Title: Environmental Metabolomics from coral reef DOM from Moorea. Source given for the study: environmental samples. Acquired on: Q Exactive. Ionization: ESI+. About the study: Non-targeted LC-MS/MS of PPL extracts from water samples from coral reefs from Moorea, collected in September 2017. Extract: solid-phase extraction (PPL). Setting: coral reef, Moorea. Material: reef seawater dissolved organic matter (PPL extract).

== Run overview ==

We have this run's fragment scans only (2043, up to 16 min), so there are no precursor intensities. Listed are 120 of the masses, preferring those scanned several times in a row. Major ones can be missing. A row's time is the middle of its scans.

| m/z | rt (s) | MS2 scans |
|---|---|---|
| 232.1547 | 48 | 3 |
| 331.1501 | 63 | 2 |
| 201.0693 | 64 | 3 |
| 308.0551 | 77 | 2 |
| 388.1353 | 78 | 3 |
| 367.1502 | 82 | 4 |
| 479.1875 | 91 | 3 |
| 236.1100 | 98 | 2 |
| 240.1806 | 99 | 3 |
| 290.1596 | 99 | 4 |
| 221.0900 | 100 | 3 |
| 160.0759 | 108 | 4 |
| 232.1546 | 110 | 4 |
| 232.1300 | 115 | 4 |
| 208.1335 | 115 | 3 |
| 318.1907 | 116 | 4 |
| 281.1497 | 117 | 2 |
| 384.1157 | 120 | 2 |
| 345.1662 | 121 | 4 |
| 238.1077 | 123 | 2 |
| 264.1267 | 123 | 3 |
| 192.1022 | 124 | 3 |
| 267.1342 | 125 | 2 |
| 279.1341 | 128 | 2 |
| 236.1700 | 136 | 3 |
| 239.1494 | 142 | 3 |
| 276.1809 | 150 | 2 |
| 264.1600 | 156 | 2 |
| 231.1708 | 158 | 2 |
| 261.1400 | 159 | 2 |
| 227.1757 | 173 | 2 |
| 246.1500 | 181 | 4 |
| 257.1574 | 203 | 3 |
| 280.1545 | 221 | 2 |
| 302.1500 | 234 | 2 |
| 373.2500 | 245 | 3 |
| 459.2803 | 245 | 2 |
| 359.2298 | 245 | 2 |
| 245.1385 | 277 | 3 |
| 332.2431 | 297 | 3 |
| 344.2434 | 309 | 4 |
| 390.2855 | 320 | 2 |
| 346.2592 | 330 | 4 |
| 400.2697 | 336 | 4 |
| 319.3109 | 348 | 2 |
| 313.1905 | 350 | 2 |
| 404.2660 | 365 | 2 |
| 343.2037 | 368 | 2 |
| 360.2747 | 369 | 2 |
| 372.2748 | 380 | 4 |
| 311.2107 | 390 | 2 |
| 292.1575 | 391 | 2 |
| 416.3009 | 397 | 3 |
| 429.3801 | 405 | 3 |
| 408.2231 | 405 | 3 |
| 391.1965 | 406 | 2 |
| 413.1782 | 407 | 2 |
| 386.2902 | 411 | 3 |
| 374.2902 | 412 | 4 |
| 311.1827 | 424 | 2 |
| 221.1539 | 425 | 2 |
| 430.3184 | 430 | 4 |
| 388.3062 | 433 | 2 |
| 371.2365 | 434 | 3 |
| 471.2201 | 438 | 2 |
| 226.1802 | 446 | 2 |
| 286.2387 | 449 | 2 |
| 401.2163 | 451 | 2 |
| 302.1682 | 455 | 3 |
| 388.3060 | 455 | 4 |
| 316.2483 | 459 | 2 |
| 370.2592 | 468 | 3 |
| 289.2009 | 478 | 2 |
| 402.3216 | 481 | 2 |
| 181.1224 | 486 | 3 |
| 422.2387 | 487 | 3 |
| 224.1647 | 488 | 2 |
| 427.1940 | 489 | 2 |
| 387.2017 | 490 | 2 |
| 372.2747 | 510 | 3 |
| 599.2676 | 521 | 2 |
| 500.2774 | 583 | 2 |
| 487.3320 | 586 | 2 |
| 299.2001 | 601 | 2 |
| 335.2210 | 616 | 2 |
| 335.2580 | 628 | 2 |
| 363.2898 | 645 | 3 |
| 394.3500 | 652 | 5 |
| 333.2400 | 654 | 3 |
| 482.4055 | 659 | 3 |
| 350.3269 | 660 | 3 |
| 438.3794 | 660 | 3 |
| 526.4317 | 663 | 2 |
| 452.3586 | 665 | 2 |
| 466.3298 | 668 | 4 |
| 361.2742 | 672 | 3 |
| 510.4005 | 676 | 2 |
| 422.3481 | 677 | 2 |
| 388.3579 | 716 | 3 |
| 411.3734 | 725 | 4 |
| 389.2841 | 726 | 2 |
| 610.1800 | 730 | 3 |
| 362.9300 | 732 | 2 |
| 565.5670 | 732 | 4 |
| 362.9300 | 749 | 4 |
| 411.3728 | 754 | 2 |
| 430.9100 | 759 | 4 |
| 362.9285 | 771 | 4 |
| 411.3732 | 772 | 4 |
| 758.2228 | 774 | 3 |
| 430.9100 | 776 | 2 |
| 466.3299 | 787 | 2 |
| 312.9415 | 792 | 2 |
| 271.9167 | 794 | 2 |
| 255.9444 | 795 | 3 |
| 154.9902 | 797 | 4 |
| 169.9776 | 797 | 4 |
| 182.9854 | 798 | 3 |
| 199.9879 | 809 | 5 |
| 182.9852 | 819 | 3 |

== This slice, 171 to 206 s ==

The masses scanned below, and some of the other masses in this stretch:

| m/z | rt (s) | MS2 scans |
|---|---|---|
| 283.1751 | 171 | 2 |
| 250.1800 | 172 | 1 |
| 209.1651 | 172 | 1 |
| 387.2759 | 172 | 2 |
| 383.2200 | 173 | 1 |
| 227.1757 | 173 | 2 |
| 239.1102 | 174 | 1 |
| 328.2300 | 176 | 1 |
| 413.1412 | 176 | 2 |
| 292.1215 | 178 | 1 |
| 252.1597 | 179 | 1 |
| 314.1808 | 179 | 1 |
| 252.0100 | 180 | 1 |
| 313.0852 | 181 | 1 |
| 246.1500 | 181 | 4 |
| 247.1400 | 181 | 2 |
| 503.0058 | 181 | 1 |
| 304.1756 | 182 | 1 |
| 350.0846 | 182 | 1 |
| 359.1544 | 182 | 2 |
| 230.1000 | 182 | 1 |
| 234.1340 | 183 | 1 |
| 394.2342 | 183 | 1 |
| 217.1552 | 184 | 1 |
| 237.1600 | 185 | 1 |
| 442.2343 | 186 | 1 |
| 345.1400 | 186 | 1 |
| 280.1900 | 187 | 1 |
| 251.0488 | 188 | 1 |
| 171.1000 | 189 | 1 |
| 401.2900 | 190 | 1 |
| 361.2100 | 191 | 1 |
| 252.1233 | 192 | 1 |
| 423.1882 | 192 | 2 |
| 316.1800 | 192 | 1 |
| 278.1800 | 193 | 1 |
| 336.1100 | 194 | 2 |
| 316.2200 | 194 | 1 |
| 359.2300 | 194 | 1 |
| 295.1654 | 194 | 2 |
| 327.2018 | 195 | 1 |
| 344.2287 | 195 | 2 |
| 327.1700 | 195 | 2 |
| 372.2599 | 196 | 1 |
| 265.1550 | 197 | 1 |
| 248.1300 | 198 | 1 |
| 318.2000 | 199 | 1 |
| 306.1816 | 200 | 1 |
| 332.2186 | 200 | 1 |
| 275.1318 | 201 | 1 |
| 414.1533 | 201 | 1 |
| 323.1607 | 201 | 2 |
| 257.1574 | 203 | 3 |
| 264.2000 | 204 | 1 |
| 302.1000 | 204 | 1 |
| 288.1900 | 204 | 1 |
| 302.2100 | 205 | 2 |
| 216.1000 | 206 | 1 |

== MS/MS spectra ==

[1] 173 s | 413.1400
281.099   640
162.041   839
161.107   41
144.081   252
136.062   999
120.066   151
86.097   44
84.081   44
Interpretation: Level 3: C15H20N6O8 | [M+H]+ | N6-Threonylcarbamoyladenosine or isomer | CC(O)C(NC(=O)Nc1ncnc2c1ncn2C1OC(CO)C(O)C1O)C(=O)O.
Peak formulas, by exact mass:
m/z 281.099 C10H13N6O4+ loss of C5H8O4
m/z 162.041 C6H4N5O+
m/z 136.062 C5H6N5+
m/z 120.066 C4H10NO3+

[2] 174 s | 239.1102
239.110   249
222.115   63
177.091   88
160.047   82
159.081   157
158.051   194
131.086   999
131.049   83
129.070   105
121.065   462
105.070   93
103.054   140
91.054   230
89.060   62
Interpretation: Composition C13H19O2S+; not identified further. Confidence 0.90.
Peak formulas, by exact mass:
m/z 239.110 C13H19O2S+ precursor
m/z 177.091 C11H13O2+ loss of C2H6S
m/z 159.081 C11H11O+
m/z 131.086 C10H11+ loss of C3H8O2S
m/z 131.049 C9H7O+
m/z 129.070 C10H9+
m/z 121.065 C8H9O+ loss of C5H10OS
m/z 105.070 C8H9+ loss of C5H10O2S
m/z 103.054 C8H7+ loss of C5H12O2S
m/z 91.054 C7H7+ loss of C6H12O2S

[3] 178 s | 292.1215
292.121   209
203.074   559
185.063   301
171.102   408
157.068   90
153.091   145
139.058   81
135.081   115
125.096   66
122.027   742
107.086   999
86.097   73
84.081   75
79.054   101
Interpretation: C12H22NO5S+; most likely C12H21NO5S as [M+H]+. No structure assigned. Confidence 0.95.
Peak formulas, by exact mass:
m/z 292.121 C12H22NO5S+ precursor
m/z 203.074 C9H15O3S+ loss of C3H7NO2
m/z 185.063 C9H13O2S+ loss of C3H9NO3
m/z 171.102 C9H15O3+ loss of C3H7NO2S
m/z 157.068 C8H13OS+ loss of C4H9NO4
m/z 153.091 C9H13O2+ loss of C3H9NO3S
m/z 139.058 C8H11S+ loss of C4H11NO5
m/z 135.081 C9H11O+
m/z 125.096 C8H13O+ loss of C4H9NO4S
m/z 122.027 C3H8NO2S+ loss of C9H14O3
m/z 107.086 C8H11+ loss of C4H11NO5S
m/z 86.097 C5H12N+
m/z 84.081 C5H10N+
m/z 79.054 C6H7+

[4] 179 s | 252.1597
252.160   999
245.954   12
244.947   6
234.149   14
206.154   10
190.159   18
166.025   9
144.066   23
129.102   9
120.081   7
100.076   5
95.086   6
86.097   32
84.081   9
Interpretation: Composition C14H22NO3+; not identified further. Confidence 0.99.
Peak formulas, by exact mass:
m/z 252.160 C14H22NO3+ precursor
m/z 234.149 C14H20NO2+ loss of H2O
m/z 206.154 C13H20NO+ loss of CH2O2
m/z 190.159 C13H20N+ loss of CH2O3
m/z 144.066 C6H10NO3+ loss of C8H12
m/z 120.081 C8H10N+ loss of C6H12O3
m/z 100.076 C5H10NO+ loss of C9H12O2
m/z 95.086 C7H11+ loss of C7H11NO3
m/z 86.097 C5H12N+ loss of C9H10O3
m/z 84.081 C5H10N+ loss of C9H12O3

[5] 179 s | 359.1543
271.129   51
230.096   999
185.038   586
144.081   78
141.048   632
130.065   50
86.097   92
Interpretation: Fragments with one fitting formula: 144.081 C10H10N+, 86.097 C5H12N+. Tentative formulas, best first: C18H23N4O2S+, score 0.44. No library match.

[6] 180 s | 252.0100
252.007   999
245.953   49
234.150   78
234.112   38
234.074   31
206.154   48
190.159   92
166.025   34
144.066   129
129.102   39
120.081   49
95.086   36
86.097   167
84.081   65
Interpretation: No formula scored well. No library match.

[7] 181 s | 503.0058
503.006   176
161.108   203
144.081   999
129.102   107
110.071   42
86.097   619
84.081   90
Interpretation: Fragments with one fitting formula: 161.108 C10H13N2+, 144.081 C10H10N+, 129.102 C6H13N2O+, 86.097 C5H12N+, 84.081 C5H10N+. Often a marker: 86.097 (leucine or isoleucine immonium); isomers are possible. Tentative formulas, best first: C12H17N4O12P2S+, score 0.10. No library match.

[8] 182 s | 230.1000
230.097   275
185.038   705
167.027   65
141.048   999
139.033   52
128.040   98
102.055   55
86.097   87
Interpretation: Fragments with one fitting formula: 102.055 C4H8NO2+, 86.097 C5H12N+. No formula scored well. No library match.

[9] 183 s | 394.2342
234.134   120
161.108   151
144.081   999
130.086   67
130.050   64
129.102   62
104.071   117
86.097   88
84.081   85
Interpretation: Tentative formulas, best first: C20H32N3O5+, score 0.69. The first would be C20H31N3O5 as [M+H]+. If C20H32N3O5+: fragment formulas: 234.134 C10H20NO5+, 161.108 C10H13N2+, 144.081 C10H10N+, 130.086 C6H12NO2+, 130.050 C5H8NO3+, 129.102 C6H13N2O+, 104.071 C4H10NO2+, 86.097 C5H12N+, 84.081 C5H10N+. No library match.

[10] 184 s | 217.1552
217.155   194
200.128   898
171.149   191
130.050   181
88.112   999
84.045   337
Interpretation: Level 3: related to the [M+H]+ ion of Theanine, CCNC(=O)CCC(N)C(=O)O, with +C3H6 (+42.0470 Da). Formula C10H20N2O3, [M+H]+. The scaffold is a hypothesis.
Peak formulas, by exact mass:
m/z 217.155 C10H21N2O3+ precursor
m/z 200.128 C10H18NO3+ loss of NH3
m/z 171.149 C9H19N2O+ loss of CH2O2
m/z 130.050 C5H8NO3+ loss of C5H13N
m/z 88.112 C5H14N+ loss of C5H7NO3
m/z 84.045 C4H6NO+ loss of C6H15NO2

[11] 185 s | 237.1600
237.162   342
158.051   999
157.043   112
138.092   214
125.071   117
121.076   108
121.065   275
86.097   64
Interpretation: Ion formula probably C13H21N2O2+. Some main peaks are unassigned, so the spectrum may be mixed.

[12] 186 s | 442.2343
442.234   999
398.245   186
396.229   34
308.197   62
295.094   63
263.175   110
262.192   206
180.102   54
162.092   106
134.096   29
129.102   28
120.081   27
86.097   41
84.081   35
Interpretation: Ion formula probably C24H32N3O5+. Confidence 0.82.
Peak formulas, by exact mass:
m/z 442.234 C24H32N3O5+ precursor
m/z 398.245 C23H32N3O3+ loss of CO2
m/z 396.229 C23H30N3O3+ loss of CH2O2
m/z 308.197 C16H26N3O3+ loss of C8H6O2
m/z 263.175 C15H23N2O2+ loss of C9H9NO3
m/z 262.192 C15H24N3O+ loss of C9H8O4
m/z 180.102 C10H14NO2+
m/z 162.092 C10H12NO+
m/z 134.096 C9H12N+
m/z 129.102 C6H13N2O+
m/z 120.081 C8H10N+
m/z 86.097 C5H12N+
m/z 84.081 C5H10N+

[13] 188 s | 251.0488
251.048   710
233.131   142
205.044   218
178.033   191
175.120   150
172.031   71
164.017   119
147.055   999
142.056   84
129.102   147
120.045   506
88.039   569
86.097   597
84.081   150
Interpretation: C11H11N2O3S+; most likely C11H10N2O3S as [M+H]+. No structure assigned. Confidence 0.73.
Peak formulas, by exact mass:
m/z 251.048 C11H11N2O3S+ precursor
m/z 205.044 C10H9N2OS+ loss of CH2O2
m/z 178.033 C9H8NOS+ loss of C2H3NO2
m/z 164.017 C8H6NOS+ loss of C3H5NO2
m/z 147.055 C8H7N2O+ loss of C3H4O2S
m/z 120.045 C7H6NO+ loss of C4H5NO2S
m/z 88.039 C3H6NO2+ loss of C8H5NOS
Ranked candidates for C11H10N2O3S [M+H]+:
CSCc1nc2ccccc2c(C(=O)O)[n+]1[O-] (in silico) (5%)
CC(Sc1cnc2c(O)cccc2n1)C(=O)O (in silico) (3%)
CC(Sc1cnc2ccc(O)cc2n1)C(=O)O (in silico) (3%)
not listed (89%)

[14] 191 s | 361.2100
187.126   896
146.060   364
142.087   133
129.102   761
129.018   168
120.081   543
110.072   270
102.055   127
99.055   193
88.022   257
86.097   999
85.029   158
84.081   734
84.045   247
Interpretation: Fragments with one fitting formula: 142.087 C7H12NO2+, 129.102 C6H13N2O+, 120.081 C8H10N+, 102.055 C4H8NO2+, 99.055 C4H7N2O+, 86.097 C5H12N+, 85.029 C4H5O2+, 84.081 C5H10N+, 84.045 C4H6NO+. Often a marker: 120.081 (phenylalanine immonium), 86.097 (leucine or isoleucine immonium), 84.081 (lysine or pipecolate immonium); isomers are possible. No formula scored well. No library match.

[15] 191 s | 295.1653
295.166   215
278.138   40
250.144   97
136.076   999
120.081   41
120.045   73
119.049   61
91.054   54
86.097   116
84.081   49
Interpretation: Level 2: H-Tyr-Leu-OH | C15H22N2O4 | [M+H]+ | CC(C)CC(NC(=O)C(N)Cc1ccc(O)cc1)C(=O)O Could also be H-Tyr-Ile-OH (CCC(C)C(NC(=O)C(N)Cc1ccc(O)cc1)C(=O)O). (Organic acids and derivatives > Carboxylic acids and derivatives).
Peak formulas, by exact mass:
m/z 295.166 C15H23N2O4+ precursor
m/z 278.138 C15H20NO4+ loss of NH3
m/z 250.144 C14H20NO3+ loss of CH3NO
m/z 136.076 C8H10NO+ loss of C7H13NO3
m/z 120.081 C8H10N+ loss of C7H13NO4
m/z 119.049 C8H7O+ loss of C7H16N2O3
m/z 91.054 C7H7+
m/z 86.097 C5H12N+
m/z 84.081 C5H10N+

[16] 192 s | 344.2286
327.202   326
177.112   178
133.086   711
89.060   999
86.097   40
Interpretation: Best structure, with high confidence: heptaethylene glycol, OCCOCCOCCOCCOCCOCCOCCO (C14H30O8, [M+NH4]+). Confidence 0.96. Likely class: Organooxygen compounds.
Peak formulas, by exact mass:
m/z 327.202 C14H31O8+ loss of NH3
m/z 177.112 C8H17O4+ (piece *CCOCCOCCOCCO)
m/z 133.086 C6H13O3+ (piece *CCOCCOCCO)
m/z 89.060 C4H9O2+ (piece *CCOCCO)
Ranked candidates for C14H30O8 [M+NH4]+:
heptaethylene glycol, OCCOCCOCCOCCOCCOCCOCCO (96%)
not listed (4%)

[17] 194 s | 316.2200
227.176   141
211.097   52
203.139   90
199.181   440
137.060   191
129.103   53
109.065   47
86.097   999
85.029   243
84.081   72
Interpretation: Fragments with one fitting formula: 86.097 C5H12N+, 85.029 C4H5O2+, 84.081 C5H10N+. Often a marker: 86.097 (leucine or isoleucine immonium); isomers are possible. No formula scored well. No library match.

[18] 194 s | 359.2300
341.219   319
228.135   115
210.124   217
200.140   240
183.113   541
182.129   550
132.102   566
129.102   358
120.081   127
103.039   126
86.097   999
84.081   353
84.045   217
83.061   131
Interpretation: C16H31N4O5+; most likely C16H30N4O5 as [M+H]+. No structure assigned. Confidence 0.97.
Peak formulas, by exact mass:
m/z 341.219 C16H29N4O4+ loss of H2O
m/z 228.135 C10H18N3O3+ loss of C6H13NO2
m/z 210.124 C10H16N3O2+ loss of C6H15NO3
m/z 200.140 C9H18N3O2+ loss of C7H13NO3
m/z 183.113 C9H15N2O2+ loss of C7H16N2O3
m/z 182.129 C9H16N3O+ loss of C7H15NO4
m/z 132.102 C6H14NO2+
m/z 129.102 C6H13N2O+
m/z 120.081 C8H10N+
m/z 103.039 C4H7O3+
m/z 86.097 C5H12N+
m/z 84.081 C5H10N+
m/z 84.045 C4H6NO+
m/z 83.061 C4H7N2+

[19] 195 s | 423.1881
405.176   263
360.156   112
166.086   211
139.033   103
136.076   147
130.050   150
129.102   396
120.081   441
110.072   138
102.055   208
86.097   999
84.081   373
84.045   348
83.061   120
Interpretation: Level 4: C19H26N4O7 | [M+H]+.
Peak formulas, by exact mass:
m/z 405.176 C19H25N4O6+ loss of H2O
m/z 360.156 C18H22N3O5+ loss of CH5NO2
m/z 166.086 C9H12NO2+
m/z 136.076 C8H10NO+
m/z 130.050 C5H8NO3+
m/z 129.102 C6H13N2O+
m/z 120.081 C8H10N+
m/z 110.072 C5H8N3+
m/z 102.055 C4H8NO2+
m/z 86.097 C5H12N+
m/z 84.081 C5H10N+
m/z 84.045 C4H6NO+
m/z 83.061 C4H7N2+

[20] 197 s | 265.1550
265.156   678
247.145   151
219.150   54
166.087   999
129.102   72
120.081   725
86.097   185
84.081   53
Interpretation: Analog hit: Glycyl-L-phenylalanine | NCC(=O)NC(Cc1ccccc1)C(=O)O | [M+H]+ | delta +42.0470 | +C3H6. That gives C14H20N2O3 ([M+H]+). Treat the relationship as a lead only.
Peak formulas, by exact mass:
m/z 265.156 C14H21N2O3+ precursor
m/z 247.145 C14H19N2O2+ loss of H2O
m/z 219.150 C13H19N2O+ loss of CH2O2
m/z 166.087 C9H12NO2+ loss of C5H9NO
m/z 129.102 C6H13N2O+ loss of C8H8O2
m/z 120.081 C8H10N+ loss of C6H11NO3
m/z 86.097 C5H12N+ loss of C9H9NO3
m/z 84.081 C5H10N+ loss of C9H11NO3

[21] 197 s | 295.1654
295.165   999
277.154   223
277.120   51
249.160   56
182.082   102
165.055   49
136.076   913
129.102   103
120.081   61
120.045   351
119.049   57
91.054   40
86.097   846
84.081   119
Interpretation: Likely Ile-Tyr, CCC(C)C(N)C(=O)NC(Cc1ccc(O)cc1)C(=O)O or a close isomer (C15H22N2O4, [M+H]+). Confidence 0.72.
Peak formulas, by exact mass:
m/z 295.165 C15H23N2O4+ precursor
m/z 277.154 C15H21N2O3+ loss of H2O
m/z 249.160 C14H21N2O2+ loss of CH2O2
m/z 182.082 C9H12NO3+ loss of C6H11NO
m/z 165.055 C9H9O3+ loss of C6H14N2O
m/z 136.076 C8H10NO+ loss of C7H13NO3
m/z 129.102 C6H13N2O+ loss of C9H10O3
m/z 120.081 C8H10N+ loss of C7H13NO4
m/z 120.045 C7H6NO+ loss of C8H17NO3
m/z 119.049 C8H7O+ loss of C7H16N2O3
m/z 91.054 C7H7+
m/z 86.097 C5H12N+
m/z 84.081 C5H10N+

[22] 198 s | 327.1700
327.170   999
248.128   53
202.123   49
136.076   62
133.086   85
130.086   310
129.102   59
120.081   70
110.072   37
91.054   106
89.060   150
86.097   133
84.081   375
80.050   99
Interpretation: Fragments with one fitting formula: 136.076 C8H10NO+, 133.086 C6H13O3+, 130.086 C6H12NO2+, 129.102 C6H13N2O+, 120.081 C8H10N+, 110.072 C5H8N3+, 91.054 C7H7+, 89.060 C4H9O2+, 86.097 C5H12N+, 84.081 C5H10N+, 80.050 C5H6N+. Often a marker: 136.076 (tyrosine immonium), 133.086 (polyethylene glycol unit), 120.081 (phenylalanine immonium); isomers are possible. No formula scored well. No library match.

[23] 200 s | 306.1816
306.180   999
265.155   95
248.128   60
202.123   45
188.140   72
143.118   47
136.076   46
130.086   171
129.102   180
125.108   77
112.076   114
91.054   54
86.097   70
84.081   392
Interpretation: Ion formula probably C16H24N3O3+. Confidence 0.61.
Peak formulas, by exact mass:
m/z 306.180 C16H24N3O3+ precursor
m/z 265.155 C14H21N2O3+ loss of C2H3N
m/z 248.128 C14H18NO3+ loss of C2H6N2
m/z 202.123 C13H16NO+ loss of C3H8N2O2
m/z 188.140 C8H18N3O2+ loss of C8H6O
m/z 143.118 C7H15N2O+ loss of C9H9NO2
m/z 136.076 C8H10NO+ loss of C8H14N2O2
m/z 130.086 C6H12NO2+ loss of C10H12N2O
m/z 129.102 C6H13N2O+ loss of C10H11NO2
m/z 125.108 C7H13N2+ loss of C9H11NO3
m/z 112.076 C6H10NO+ loss of C10H14N2O2
m/z 91.054 C7H7+
m/z 86.097 C5H12N+
m/z 84.081 C5H10N+

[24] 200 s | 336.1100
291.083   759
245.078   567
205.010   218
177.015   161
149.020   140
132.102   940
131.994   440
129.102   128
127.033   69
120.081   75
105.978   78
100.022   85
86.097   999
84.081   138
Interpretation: Fragments with one fitting formula: 132.102 C6H14NO2+, 129.102 C6H13N2O+, 120.081 C8H10N+, 86.097 C5H12N+, 84.081 C5H10N+. Often a marker: 86.097 (leucine or isoleucine immonium); isomers are possible. No formula scored well. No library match.

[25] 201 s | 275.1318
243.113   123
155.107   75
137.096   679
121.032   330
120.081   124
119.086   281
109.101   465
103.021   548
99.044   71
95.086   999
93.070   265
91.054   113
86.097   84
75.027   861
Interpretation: Tentative formulas, best first: C13H23O4S+, score 0.52. The first would be C13H22O4S as [M+H]+. If C13H23O4S+: assigned product ions: 155.107 C9H15O2+, 137.096 C9H13O+, 121.032 C4H9O2S+, 119.086 C9H11+, 109.101 C8H13+, 103.021 C4H7OS+, 99.044 C5H7O2+, 95.086 C7H11+, 93.070 C7H9+, 91.054 C7H7+, 75.027 C3H7S+. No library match.

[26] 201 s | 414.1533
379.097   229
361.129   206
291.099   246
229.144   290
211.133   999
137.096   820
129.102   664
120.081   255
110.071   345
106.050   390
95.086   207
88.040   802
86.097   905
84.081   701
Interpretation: Fragments with one fitting formula: 137.096 C9H13O+, 129.102 C6H13N2O+, 120.081 C8H10N+, 110.071 C5H8N3+, 106.050 C3H8NO3+, 95.086 C7H11+, 88.040 C3H6NO2+, 86.097 C5H12N+, 84.081 C5H10N+. Often a marker: 120.081 (phenylalanine immonium), 110.071 (histidine immonium), 84.081 (lysine or pipecolate immonium); isomers are possible. No formula scored well. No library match.

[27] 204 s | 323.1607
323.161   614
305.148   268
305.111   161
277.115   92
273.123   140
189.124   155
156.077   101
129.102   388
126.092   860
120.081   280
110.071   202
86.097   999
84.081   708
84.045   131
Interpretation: C16H23N2O5+; most likely C16H22N2O5 as [M+H]+. No structure assigned. Confidence 0.84. Likely class: Carboxylic acids and derivatives.
Peak formulas, by exact mass:
m/z 323.161 C16H23N2O5+ precursor
m/z 305.148 C16H21N2O4+ loss of H2O
m/z 273.123 C15H17N2O3+
m/z 189.124 C8H17N2O3+ loss of C8H6O2
m/z 129.102 C6H13N2O+ loss of C10H10O4
m/z 126.092 C7H12NO+ loss of C9H11NO4
m/z 120.081 C8H10N+
m/z 86.097 C5H12N+
m/z 84.081 C5H10N+
m/z 84.045 C4H6NO+

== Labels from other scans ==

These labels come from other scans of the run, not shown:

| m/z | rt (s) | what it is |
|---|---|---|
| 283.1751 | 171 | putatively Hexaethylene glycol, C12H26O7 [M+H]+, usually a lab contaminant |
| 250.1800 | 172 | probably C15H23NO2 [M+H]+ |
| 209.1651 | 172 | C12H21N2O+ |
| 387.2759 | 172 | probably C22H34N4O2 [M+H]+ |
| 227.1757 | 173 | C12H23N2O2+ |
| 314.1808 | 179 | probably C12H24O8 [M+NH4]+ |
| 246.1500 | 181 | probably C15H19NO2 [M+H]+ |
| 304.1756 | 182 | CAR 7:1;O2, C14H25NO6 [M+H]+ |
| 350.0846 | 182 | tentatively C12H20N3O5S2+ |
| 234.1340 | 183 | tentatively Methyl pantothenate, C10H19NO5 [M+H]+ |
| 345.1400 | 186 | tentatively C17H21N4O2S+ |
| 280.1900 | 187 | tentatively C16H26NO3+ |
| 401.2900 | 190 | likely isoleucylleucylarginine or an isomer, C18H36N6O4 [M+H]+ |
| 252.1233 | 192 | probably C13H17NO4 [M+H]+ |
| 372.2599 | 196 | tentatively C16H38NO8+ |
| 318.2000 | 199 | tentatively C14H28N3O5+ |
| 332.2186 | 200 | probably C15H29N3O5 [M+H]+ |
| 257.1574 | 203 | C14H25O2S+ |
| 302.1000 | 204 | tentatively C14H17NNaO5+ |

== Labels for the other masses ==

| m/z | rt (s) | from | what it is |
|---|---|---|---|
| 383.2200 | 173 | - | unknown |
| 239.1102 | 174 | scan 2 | C13H19O2S+ |
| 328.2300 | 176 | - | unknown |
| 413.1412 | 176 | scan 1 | tentatively N6-Threonylcarbamoyladenosine or an isomer, C15H20N6O8 [M+H]+ |
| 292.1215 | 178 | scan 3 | probably C12H21NO5S [M+H]+ |
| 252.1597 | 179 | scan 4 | C14H22NO3+ |
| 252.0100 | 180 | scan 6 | unknown |
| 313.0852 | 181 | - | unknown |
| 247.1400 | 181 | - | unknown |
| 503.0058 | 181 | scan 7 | unknown |
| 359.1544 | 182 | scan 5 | unknown |
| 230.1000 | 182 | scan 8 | unknown |
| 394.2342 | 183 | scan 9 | unknown |
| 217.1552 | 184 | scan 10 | probably C10H20N2O3 [M+H]+ |
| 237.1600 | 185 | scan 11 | tentatively C13H21N2O2+ (the spectrum may be mixed) |
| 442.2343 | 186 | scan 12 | tentatively C24H32N3O5+ |
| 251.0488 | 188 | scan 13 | probably C11H10N2O3S [M+H]+ |
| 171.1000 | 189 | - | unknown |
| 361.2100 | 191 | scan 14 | unknown |
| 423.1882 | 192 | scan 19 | probably C19H26N4O7 [M+H]+ |
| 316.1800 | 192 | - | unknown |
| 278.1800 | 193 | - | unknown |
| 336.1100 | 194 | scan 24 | unknown |
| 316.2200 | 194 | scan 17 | unknown |
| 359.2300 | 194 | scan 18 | probably C16H30N4O5 [M+H]+ |
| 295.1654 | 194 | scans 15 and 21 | putatively H-Tyr-Leu-OH or an isomer, C15H22N2O4 [M+H]+ |
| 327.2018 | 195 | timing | probably [M+H]+ of the molecule that gives 344.2287 (heptaethylene glycol), usually a lab contaminant |
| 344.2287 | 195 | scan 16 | heptaethylene glycol, C14H30O8 [M+NH4]+, usually a lab contaminant |
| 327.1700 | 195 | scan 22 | unknown |
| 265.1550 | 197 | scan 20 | probably C14H20N2O3 [M+H]+ |
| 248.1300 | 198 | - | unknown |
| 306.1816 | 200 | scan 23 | tentatively C16H24N3O3+ |
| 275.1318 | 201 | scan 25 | unknown |
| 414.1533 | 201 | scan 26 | unknown |
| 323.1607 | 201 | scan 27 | probably C16H22N2O5 [M+H]+ |
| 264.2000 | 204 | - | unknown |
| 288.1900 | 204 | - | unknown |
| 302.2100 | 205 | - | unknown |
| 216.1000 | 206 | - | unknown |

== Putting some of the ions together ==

- At 195 s, 2 masses probably come from one molecule, heptaethylene glycol (C14H30O8), usually a lab contaminant: 344.2287 [M+NH4]+ and 327.2018 [M+H]+.